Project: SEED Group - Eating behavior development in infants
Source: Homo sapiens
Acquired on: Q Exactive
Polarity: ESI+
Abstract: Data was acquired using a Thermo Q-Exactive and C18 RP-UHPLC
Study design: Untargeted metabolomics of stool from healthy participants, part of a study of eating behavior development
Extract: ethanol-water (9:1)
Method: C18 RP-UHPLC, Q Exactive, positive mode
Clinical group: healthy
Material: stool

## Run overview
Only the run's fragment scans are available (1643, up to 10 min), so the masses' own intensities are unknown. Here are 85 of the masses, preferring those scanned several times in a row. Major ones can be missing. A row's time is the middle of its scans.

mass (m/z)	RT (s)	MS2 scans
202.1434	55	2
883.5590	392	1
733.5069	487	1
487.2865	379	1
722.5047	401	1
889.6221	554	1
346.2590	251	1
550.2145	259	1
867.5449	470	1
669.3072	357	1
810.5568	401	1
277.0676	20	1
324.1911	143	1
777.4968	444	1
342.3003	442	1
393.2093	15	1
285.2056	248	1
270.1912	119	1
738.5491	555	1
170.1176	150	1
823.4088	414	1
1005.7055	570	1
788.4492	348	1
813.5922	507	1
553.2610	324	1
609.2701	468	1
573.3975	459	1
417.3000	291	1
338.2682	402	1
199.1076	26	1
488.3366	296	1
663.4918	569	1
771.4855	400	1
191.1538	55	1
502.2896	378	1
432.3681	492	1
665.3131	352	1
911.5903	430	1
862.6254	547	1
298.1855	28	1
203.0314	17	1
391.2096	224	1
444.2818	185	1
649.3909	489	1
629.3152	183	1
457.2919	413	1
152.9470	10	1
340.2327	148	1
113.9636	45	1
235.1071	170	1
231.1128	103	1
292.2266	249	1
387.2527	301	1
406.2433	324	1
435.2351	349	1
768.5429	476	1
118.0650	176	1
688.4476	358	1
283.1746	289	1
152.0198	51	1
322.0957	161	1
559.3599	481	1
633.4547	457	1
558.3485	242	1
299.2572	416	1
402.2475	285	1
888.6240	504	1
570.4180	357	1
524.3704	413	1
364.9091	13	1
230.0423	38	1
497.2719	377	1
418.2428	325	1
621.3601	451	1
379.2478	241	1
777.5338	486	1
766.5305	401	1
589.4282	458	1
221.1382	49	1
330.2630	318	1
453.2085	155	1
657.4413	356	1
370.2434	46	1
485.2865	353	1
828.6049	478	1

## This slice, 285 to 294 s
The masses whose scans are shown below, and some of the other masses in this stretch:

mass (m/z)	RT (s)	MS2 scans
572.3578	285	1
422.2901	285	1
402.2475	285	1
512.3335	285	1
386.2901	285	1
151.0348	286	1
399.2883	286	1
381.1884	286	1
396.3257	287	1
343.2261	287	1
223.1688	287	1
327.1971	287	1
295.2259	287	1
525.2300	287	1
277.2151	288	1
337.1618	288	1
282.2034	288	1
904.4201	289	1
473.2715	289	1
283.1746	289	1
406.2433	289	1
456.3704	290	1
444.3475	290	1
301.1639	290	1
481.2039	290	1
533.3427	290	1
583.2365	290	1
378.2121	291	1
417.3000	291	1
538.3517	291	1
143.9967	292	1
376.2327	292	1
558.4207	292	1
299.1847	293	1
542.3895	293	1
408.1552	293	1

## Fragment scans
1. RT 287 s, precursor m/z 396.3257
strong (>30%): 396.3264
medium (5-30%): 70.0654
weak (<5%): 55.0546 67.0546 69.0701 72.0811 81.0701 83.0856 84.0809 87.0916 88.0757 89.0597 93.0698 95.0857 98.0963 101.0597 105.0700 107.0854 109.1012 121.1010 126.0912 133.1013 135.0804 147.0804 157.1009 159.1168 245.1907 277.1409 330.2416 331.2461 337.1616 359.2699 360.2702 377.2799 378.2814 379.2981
Ion formula probably C27H42NO+. Estimated probability 0.54.
Fragment ions:
  55.0546 C4H7+
  67.0546 C5H7+
  69.0701 C5H9+
  70.0654 C4H8N+
  72.0811 C4H10N+
  81.0701 C6H9+
  83.0856 C6H11+
  84.0809 C5H10N+
  88.0757 C4H10NO+
  93.0698 C7H9+
  95.0857 C7H11+
  98.0963 C6H12N+
  105.0700 C8H9+
  107.0854 C8H11+
  109.1012 C8H13+
  121.1010 C9H13+
  126.0912 C7H12NO+
  135.0804 C9H11O+
  147.0804 C10H11O+
  157.1009 C12H13+
  159.1168 C12H15+
  245.1907 C17H25O+
  379.2981 C27H39O+
  396.3264 precursor

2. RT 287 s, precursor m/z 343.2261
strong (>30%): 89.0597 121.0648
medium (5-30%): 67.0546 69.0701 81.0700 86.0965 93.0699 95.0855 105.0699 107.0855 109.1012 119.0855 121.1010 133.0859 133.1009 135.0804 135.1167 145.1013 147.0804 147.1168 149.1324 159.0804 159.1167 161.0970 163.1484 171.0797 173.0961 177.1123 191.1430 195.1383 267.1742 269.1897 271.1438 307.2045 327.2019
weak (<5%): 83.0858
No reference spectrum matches. No confident formula. Small ions: 163.1484 C12H19+, 159.1167 C12H15+, 149.1324 C11H17+, 147.1168 C11H15+, 145.1013 C11H13+, 135.1167 C10H15+, 121.1010 C9H13+, 119.0855 C9H11+, 109.1012 C8H13+, 107.0855 C8H11+, 105.0699 C8H9+, 95.0855 C7H11+, 93.0699 C7H9+, 89.0597 C4H9O2+, 86.0965 C5H12N+, 81.0700 C6H9+, 69.0701 C5H9+, 67.0546 C5H7+.

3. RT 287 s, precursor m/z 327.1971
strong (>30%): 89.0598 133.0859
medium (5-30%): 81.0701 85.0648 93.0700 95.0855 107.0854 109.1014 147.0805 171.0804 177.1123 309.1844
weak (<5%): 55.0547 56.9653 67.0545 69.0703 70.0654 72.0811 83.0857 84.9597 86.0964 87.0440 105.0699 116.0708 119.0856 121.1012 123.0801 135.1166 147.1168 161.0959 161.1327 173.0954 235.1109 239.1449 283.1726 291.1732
Composition C21H27O3+; not identified further. Estimated probability 1.00.
Fragment ions:
  81.0701 C6H9+
  85.0648 C5H9O+
  93.0700 C7H9+
  95.0855 C7H11+
  107.0854 C8H11+
  109.1014 C8H13+
  121.1012 C9H13+
  123.0801 C8H11O+
  135.1166 C10H15+
  147.0805 C10H11O+
  171.0804 C12H11O+
  309.1844 C21H25O2+

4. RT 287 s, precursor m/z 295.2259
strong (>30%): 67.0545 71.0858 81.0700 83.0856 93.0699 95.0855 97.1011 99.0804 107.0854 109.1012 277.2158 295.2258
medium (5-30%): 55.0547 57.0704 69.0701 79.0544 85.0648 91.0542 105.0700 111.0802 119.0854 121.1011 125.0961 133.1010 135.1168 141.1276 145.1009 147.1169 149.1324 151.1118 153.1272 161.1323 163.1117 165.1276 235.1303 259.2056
Composition C18H31O3+; not identified further. Estimated probability 1.00. Class: Fatty Acyls.
Fragment ions:
  55.0547 C4H7+
  57.0704 C4H9+
  67.0545 C5H7+
  69.0701 C5H9+
  71.0858 C5H11+
  79.0544 C6H7+
  81.0700 C6H9+
  83.0856 C6H11+
  85.0648 C5H9O+
  91.0542 C7H7+
  93.0699 C7H9+
  95.0855 C7H11+
  97.1011 C7H13+
  99.0804 C6H11O+
  105.0700 C8H9+
  107.0854 C8H11+
  109.1012 C8H13+
  111.0802 C7H11O+
  119.0854 C9H11+
  121.1011 C9H13+
  125.0961 C8H13O+
  135.1168 C10H15+
  141.1276 C9H17O+
  145.1009 C11H13+
  147.1169 C11H15+
  149.1324 C11H17+
  151.1118 C10H15O+
  153.1272 C10H17O+
  161.1323 C12H17+
  163.1117 C11H15O+
  165.1276 C11H17O+
  259.2056 C18H27O+
  277.2158 C18H29O2+
  295.2258 precursor

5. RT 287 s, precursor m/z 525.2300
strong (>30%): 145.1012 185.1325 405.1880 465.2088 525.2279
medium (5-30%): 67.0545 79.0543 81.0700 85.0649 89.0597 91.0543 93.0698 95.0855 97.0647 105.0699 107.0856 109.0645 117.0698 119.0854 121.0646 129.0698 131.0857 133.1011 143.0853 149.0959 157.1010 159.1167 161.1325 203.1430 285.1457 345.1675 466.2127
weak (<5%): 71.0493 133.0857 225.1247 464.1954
Ion C24H38NaO11+, likely [M+Na]+ of C24H38O11; structure open. Estimated probability 0.78.
Fragment ions:
  67.0545 C5H7+
  71.0493 C4H7O+
  79.0543 C6H7+
  81.0700 C6H9+
  85.0649 C5H9O+
  89.0597 C4H9O2+
  91.0543 C7H7+
  93.0698 C7H9+
  95.0855 C7H11+
  97.0647 C6H9O+
  105.0699 C8H9+
  107.0856 C8H11+
  109.0645 C7H9O+
  117.0698 C9H9+
  119.0854 C9H11+
  121.0646 C8H9O+
  129.0698 C10H9+
  131.0857 C10H11+
  143.0853 C11H11+
  145.1012 C11H13+
  149.0959 C10H13O+
  157.1010 C12H13+
  159.1167 C12H15+
  161.1325 C12H17+
  185.1325 C14H17+
  203.1430 C14H19O+
  225.1247 C14H18NaO+
  285.1457 C16H22NaO3+
  345.1675 C18H26NaO5+
  405.1880 C20H30NaO7+
  465.2088 C22H34NaO9+
  525.2279 precursor

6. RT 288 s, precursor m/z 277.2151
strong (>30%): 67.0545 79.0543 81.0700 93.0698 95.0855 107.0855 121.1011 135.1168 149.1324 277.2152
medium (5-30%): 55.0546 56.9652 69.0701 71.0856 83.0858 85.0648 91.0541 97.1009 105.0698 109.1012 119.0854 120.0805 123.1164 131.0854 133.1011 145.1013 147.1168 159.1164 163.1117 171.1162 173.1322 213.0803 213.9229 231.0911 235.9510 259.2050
The ion is best explained as C18H29O2+.
Fragment ions:
  55.0546 C4H7+
  67.0545 C5H7+
  69.0701 C5H9+
  71.0856 C5H11+
  79.0543 C6H7+
  81.0700 C6H9+
  83.0858 C6H11+
  85.0648 C5H9O+
  91.0541 C7H7+
  93.0698 C7H9+
  95.0855 C7H11+
  97.1009 C7H13+
  105.0698 C8H9+
  107.0855 C8H11+
  109.1012 C8H13+
  119.0854 C9H11+
  121.1011 C9H13+
  123.1164 C9H15+
  131.0854 C10H11+
  135.1168 C10H15+
  145.1013 C11H13+
  147.1168 C11H15+
  149.1324 C11H17+
  159.1164 C12H15+
  163.1117 C11H15O+
  173.1322 C13H17+
  259.2050 C18H27O+
  277.2152 precursor

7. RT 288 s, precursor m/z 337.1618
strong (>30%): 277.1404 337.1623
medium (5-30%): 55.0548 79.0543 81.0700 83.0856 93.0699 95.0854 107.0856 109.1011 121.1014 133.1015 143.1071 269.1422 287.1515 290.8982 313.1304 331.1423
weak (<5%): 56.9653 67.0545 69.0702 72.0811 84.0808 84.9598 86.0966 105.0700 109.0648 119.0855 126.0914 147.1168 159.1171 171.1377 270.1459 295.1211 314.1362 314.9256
Ion C16H26NaO6+, likely [M+Na]+ of C16H26O6; structure open. Estimated probability 0.91.
Fragment ions:
  55.0548 C4H7+
  67.0545 C5H7+
  69.0702 C5H9+
  79.0543 C6H7+
  81.0700 C6H9+
  83.0856 C6H11+
  93.0699 C7H9+
  95.0854 C7H11+
  105.0700 C8H9+
  107.0856 C8H11+
  109.0648 C7H9O+
  109.1011 C8H13+
  119.0855 C9H11+
  121.1014 C9H13+
  143.1071 C8H15O2+
  147.1168 C11H15+
  159.1171 C12H15+
  171.1377 C10H19O2+
  277.1404 C14H22NaO4+
  337.1623 precursor

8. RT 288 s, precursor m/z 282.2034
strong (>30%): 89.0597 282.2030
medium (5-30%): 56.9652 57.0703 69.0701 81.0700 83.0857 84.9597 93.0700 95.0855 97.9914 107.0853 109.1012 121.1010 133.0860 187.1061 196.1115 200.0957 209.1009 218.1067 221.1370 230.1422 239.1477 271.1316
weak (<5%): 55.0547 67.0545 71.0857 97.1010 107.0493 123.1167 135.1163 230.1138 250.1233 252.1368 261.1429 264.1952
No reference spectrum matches. No confident formula. Small ions: 97.1010 C7H13+, 89.0597 C4H9O2+, 83.0857 C6H11+, 81.0700 C6H9+, 71.0857 C5H11+, 69.0701 C5H9+, 67.0545 C5H7+, 57.0703 C4H9+, 55.0547 C4H7+.

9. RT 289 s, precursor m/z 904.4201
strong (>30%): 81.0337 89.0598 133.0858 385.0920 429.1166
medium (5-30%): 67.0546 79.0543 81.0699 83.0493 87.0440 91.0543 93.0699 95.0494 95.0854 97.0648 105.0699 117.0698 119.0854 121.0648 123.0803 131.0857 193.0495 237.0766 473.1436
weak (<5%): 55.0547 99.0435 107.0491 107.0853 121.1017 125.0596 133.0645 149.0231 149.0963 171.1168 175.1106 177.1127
Ion formula probably C42H66NO20+. Estimated probability 0.68.
Fragment ions:
  55.0547 C4H7+
  67.0546 C5H7+
  79.0543 C6H7+
  81.0337 C5H5O+
  81.0699 C6H9+
  83.0493 C5H7O+
  87.0440 C4H7O2+
  89.0598 C4H9O2+
  91.0543 C7H7+
  93.0699 C7H9+
  95.0494 C6H7O+
  95.0854 C7H11+
  97.0648 C6H9O+
  99.0435 C5H7O2+
  105.0699 C8H9+
  107.0491 C7H7O+
  107.0853 C8H11+
  117.0698 C9H9+
  119.0854 C9H11+
  121.0648 C8H9O+
  121.1017 C9H13+
  123.0803 C8H11O+
  125.0596 C7H9O2+
  131.0857 C10H11+
  133.0645 C9H9O+
  149.0231 C8H5O3+
  149.0963 C10H13O+
  171.1168 C13H15+
  175.1106 C12H15O+
  193.0495 C10H9O4+
  237.0766 C12H13O5+
  385.0920 C20H17O8+
  429.1166 C22H21O9+
  473.1436 C24H25O10+

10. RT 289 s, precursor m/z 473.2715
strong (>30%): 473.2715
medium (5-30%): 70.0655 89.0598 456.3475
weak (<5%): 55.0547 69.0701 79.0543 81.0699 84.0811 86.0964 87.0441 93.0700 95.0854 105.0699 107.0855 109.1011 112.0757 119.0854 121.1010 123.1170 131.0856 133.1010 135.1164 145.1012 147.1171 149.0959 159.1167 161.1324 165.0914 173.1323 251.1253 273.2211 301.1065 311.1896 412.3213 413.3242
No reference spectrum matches. No confident formula. Small ions: 173.1323 C13H17+, 161.1324 C12H17+, 159.1167 C12H15+, 147.1171 C11H15+, 145.1012 C11H13+, 135.1164 C10H15+, 131.0856 C10H11+, 123.1170 C9H15+, 121.1010 C9H13+, 119.0854 C9H11+, 109.1011 C8H13+, 107.0855 C8H11+, 105.0699 C8H9+, 95.0854 C7H11+, 93.0700 C7H9+, 89.0598 C4H9O2+, 87.0441 C4H7O2+, 86.0964 C5H12N+, 84.0811 C5H10N+, 81.0699 C6H9+, 79.0543 C6H7+, 70.0655 C4H8N+, 69.0701 C5H9+, 55.0547 C4H7+.

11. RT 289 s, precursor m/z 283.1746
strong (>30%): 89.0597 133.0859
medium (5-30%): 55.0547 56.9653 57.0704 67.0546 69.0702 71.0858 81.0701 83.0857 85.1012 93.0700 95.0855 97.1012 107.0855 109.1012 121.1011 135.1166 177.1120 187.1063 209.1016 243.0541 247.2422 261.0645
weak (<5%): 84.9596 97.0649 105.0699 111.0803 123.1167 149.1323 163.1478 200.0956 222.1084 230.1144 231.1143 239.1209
[M+H]+ of C12H26O7; best candidate, uncertain: Hexaethylene glycol, OCCOCCOCCOCCOCCOCCO. Estimated probability 0.58.
Structure candidates for C12H26O7 [M+H]+, most likely first:
  Hexaethylene glycol, OCCOCCOCCOCCOCCOCCO (0.58)
  none of these (0.42)
Fragment ions:
  55.0547 C4H7+
  57.0704 C4H9+
  67.0546 C5H7+
  69.0702 C5H9+
  71.0858 C5H11+
  81.0701 C6H9+
  83.0857 C6H11+
  85.1012 C6H13+
  89.0597 C4H9O2+
  93.0700 C7H9+
  95.0855 C7H11+
  97.1012 C7H13+
  107.0855 C8H11+
  109.1012 C8H13+
  111.0803 C7H11O+
  121.1011 C9H13+
  135.1166 C10H15+
  149.1323 C11H17+
  177.1120 C8H17O4+
  209.1016 C8H17O6+

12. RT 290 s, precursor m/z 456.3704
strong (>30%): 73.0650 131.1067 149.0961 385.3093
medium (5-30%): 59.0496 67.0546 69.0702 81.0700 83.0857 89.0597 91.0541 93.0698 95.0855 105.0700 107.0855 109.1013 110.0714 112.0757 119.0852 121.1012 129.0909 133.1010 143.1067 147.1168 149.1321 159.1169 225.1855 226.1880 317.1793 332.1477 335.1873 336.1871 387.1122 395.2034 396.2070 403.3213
Ion C26H50NO5+, likely [M+NH4]+ of C26H46O5; structure open. Estimated probability 0.75. Class: Steroids and steroid derivatives.
Structure candidates for C26H46O5 [M+NH4]+, most likely first:
  CC(O)C(O)CCC(C)C1CCC2C3C(O)CC4CC(O)CCC4(C)C3CC(O)C12C (0.12)
  CC(CCC(O)C(O)CO)C1CCC2C3C(O)CC4CC(O)CCC4(C)C3CCC12C (in silico) (0.05)
  CC(CCC(O)CCO)C1CCC2C3C(O)CC4CC(O)CCC4(C)C3CC(O)C12C (0.04)
  none of these (0.79)
Fragment ions:
  59.0496 C3H7O+
  67.0546 C5H7+
  69.0702 C5H9+
  73.0650 C4H9O+
  81.0700 C6H9+
  83.0857 C6H11+
  91.0541 C7H7+
  93.0698 C7H9+
  95.0855 C7H11+
  105.0700 C8H9+
  107.0855 C8H11+
  109.1013 C8H13+
  119.0852 C9H11+
  121.1012 C9H13+
  129.0909 C7H13O2+
  131.1067 C7H15O2+
  143.1067 C8H15O2+
  147.1168 C11H15+
  149.0961 C10H13O+
  149.1321 C11H17+
  159.1169 C12H15+
  225.1855 C14H25O2+
  385.3093 C26H41O2+
  403.3213 C26H43O3+

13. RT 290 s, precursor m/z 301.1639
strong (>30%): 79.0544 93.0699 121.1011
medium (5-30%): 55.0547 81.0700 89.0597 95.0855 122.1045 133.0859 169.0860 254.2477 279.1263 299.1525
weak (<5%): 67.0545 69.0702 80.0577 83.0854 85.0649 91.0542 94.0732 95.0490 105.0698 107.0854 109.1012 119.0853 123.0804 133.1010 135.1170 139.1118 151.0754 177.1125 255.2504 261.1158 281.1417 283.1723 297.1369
Ion C15H25O6+, likely [M+H]+ of C15H24O6; structure open. Estimated probability 0.88.
Fragment ions:
  55.0547 C4H7+
  67.0545 C5H7+
  69.0702 C5H9+
  79.0544 C6H7+
  81.0700 C6H9+
  89.0597 C4H9O2+
  91.0542 C7H7+
  93.0699 C7H9+
  95.0855 C7H11+
  121.1011 C9H13+
  169.0860 C9H13O3+

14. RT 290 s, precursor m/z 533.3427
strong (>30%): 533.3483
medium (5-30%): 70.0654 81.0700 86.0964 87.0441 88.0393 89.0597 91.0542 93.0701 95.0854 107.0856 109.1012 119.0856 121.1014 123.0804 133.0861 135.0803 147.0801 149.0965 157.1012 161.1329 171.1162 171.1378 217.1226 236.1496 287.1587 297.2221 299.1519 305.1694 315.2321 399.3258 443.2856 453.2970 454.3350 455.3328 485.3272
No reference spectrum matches. Ranked ion formulas (unconfirmed): C26H49N2O9+, score 0.44. Small ions: 171.1162 C13H15+, 161.1329 C12H17+, 157.1012 C12H13+, 149.0965 C10H13O+, 121.1014 C9H13+, 119.0856 C9H11+, 109.1012 C8H13+, 107.0856 C8H11+, 95.0854 C7H11+, 93.0701 C7H9+, 91.0542 C7H7+, 89.0597 C4H9O2+, 88.0393 C3H6NO2+, 87.0441 C4H7O2+, 86.0964 C5H12N+, 81.0700 C6H9+, 70.0654 C4H8N+.

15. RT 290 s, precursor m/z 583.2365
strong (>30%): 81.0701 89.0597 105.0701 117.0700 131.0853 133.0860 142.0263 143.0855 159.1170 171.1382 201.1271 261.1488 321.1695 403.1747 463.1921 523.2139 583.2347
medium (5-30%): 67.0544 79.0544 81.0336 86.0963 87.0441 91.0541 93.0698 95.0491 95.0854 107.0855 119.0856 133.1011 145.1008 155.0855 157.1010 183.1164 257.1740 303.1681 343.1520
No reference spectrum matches. No confident formula. Losses from the precursor: C2H4O2 to 523.2139, C6H12O6 to 403.1747. Small ions: 171.1382 C10H19O2+, 159.1170 C12H15+, 157.1010 C12H13+, 155.0855 C12H11+, 145.1008 C11H13+, 143.0855 C11H11+, 131.0853 C10H11+, 119.0856 C9H11+, 117.0700 C9H9+, 107.0855 C8H11+, 105.0701 C8H9+, 95.0854 C7H11+, 93.0698 C7H9+, 91.0541 C7H7+, 89.0597 C4H9O2+, 87.0441 C4H7O2+, 86.0963 C5H12N+, 81.0701 C6H9+, 81.0336 C5H5O+, 79.0544 C6H7+, 67.0544 C5H7+.

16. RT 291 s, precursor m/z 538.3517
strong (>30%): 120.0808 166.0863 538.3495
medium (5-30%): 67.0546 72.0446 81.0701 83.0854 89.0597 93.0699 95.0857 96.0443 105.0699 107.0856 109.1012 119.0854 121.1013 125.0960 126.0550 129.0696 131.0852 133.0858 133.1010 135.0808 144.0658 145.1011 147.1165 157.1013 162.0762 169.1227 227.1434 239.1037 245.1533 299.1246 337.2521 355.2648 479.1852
Ion C33H48NO5+, likely [M+H]+ of C33H47NO5; structure open. Estimated probability 0.84.
Structure candidates, most likely first:
  7-oxophenylalaninolithocholic acid, CC(CCC(=O)NC(Cc1ccccc1)C(=O)O)C1CCC2C3C(=O)CC4CC(O)CCC4(C)C3CCC12C as [M+H]+ (0.14)
  Phe-CA, CC(CCC(=O)NC(Cc1ccccc1)C(=O)O)C1CCC2C3C(O)CC4CC(O)CCC4(C)C3CC(O)C12C as [M+H-H2O]+ (0.03)
  none of these (0.83)
Fragment ions:
  67.0546 C5H7+
  72.0446 C3H6NO+
  81.0701 C6H9+
  83.0854 C6H11+
  93.0699 C7H9+
  95.0857 C7H11+
  96.0443 C5H6NO+
  105.0699 C8H9+
  107.0856 C8H11+
  109.1012 C8H13+
  119.0854 C9H11+
  120.0808 C8H10N+
  121.1013 C9H13+
  125.0960 C8H13O+
  126.0550 C6H8NO2+
  129.0696 C10H9+
  131.0852 C10H11+
  135.0808 C9H11O+
  144.0658 C6H10NO3+
  145.1011 C11H13+
  147.1165 C11H15+
  157.1013 C12H13+
  162.0762 C6H12NO4+
  166.0863 C9H12NO2+
  169.1227 C10H17O2+
  227.1434 C16H19O+
  245.1533 C16H21O2+
  337.2521 C24H33O+
  355.2648 C24H35O2+
  538.3495 precursor

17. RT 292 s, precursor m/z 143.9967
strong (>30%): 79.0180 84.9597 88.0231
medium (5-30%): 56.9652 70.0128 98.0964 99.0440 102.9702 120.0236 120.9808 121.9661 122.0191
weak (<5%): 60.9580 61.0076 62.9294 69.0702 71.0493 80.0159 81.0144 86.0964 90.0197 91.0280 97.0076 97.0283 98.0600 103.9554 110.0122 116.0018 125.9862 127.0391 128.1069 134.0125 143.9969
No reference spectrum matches. No confident formula. Small ions: 79.0180 C5H3O+.

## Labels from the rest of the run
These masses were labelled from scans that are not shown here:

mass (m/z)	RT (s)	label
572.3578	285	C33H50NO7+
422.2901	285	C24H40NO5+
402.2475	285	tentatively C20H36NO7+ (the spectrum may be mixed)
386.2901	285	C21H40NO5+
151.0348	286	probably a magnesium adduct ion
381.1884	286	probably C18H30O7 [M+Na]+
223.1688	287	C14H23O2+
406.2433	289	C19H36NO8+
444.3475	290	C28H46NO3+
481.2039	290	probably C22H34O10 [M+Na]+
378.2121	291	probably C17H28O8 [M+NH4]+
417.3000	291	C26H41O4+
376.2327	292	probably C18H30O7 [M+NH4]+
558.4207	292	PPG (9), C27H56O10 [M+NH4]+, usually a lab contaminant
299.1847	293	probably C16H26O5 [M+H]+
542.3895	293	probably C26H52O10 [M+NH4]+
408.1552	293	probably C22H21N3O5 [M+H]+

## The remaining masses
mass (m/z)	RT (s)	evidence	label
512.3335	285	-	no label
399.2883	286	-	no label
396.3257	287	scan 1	tentatively C27H42NO+
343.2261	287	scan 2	no label
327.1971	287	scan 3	C21H27O3+
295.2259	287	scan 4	C18H31O3+
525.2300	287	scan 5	probably C24H38O11 [M+Na]+
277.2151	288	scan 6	C18H29O2+
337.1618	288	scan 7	probably C16H26O6 [M+Na]+
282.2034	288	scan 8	no label
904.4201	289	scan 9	tentatively C42H66NO20+
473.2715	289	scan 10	no label
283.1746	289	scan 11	tentatively Hexaethylene glycol, C12H26O7 [M+H]+, usually a lab contaminant
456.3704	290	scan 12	probably C26H46O5 [M+NH4]+
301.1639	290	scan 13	probably C15H24O6 [M+H]+
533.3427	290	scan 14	no label
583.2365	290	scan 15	no label
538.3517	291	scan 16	probably C33H47NO5 [M+H]+
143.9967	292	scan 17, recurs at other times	no label (perhaps background, or a peak's tail)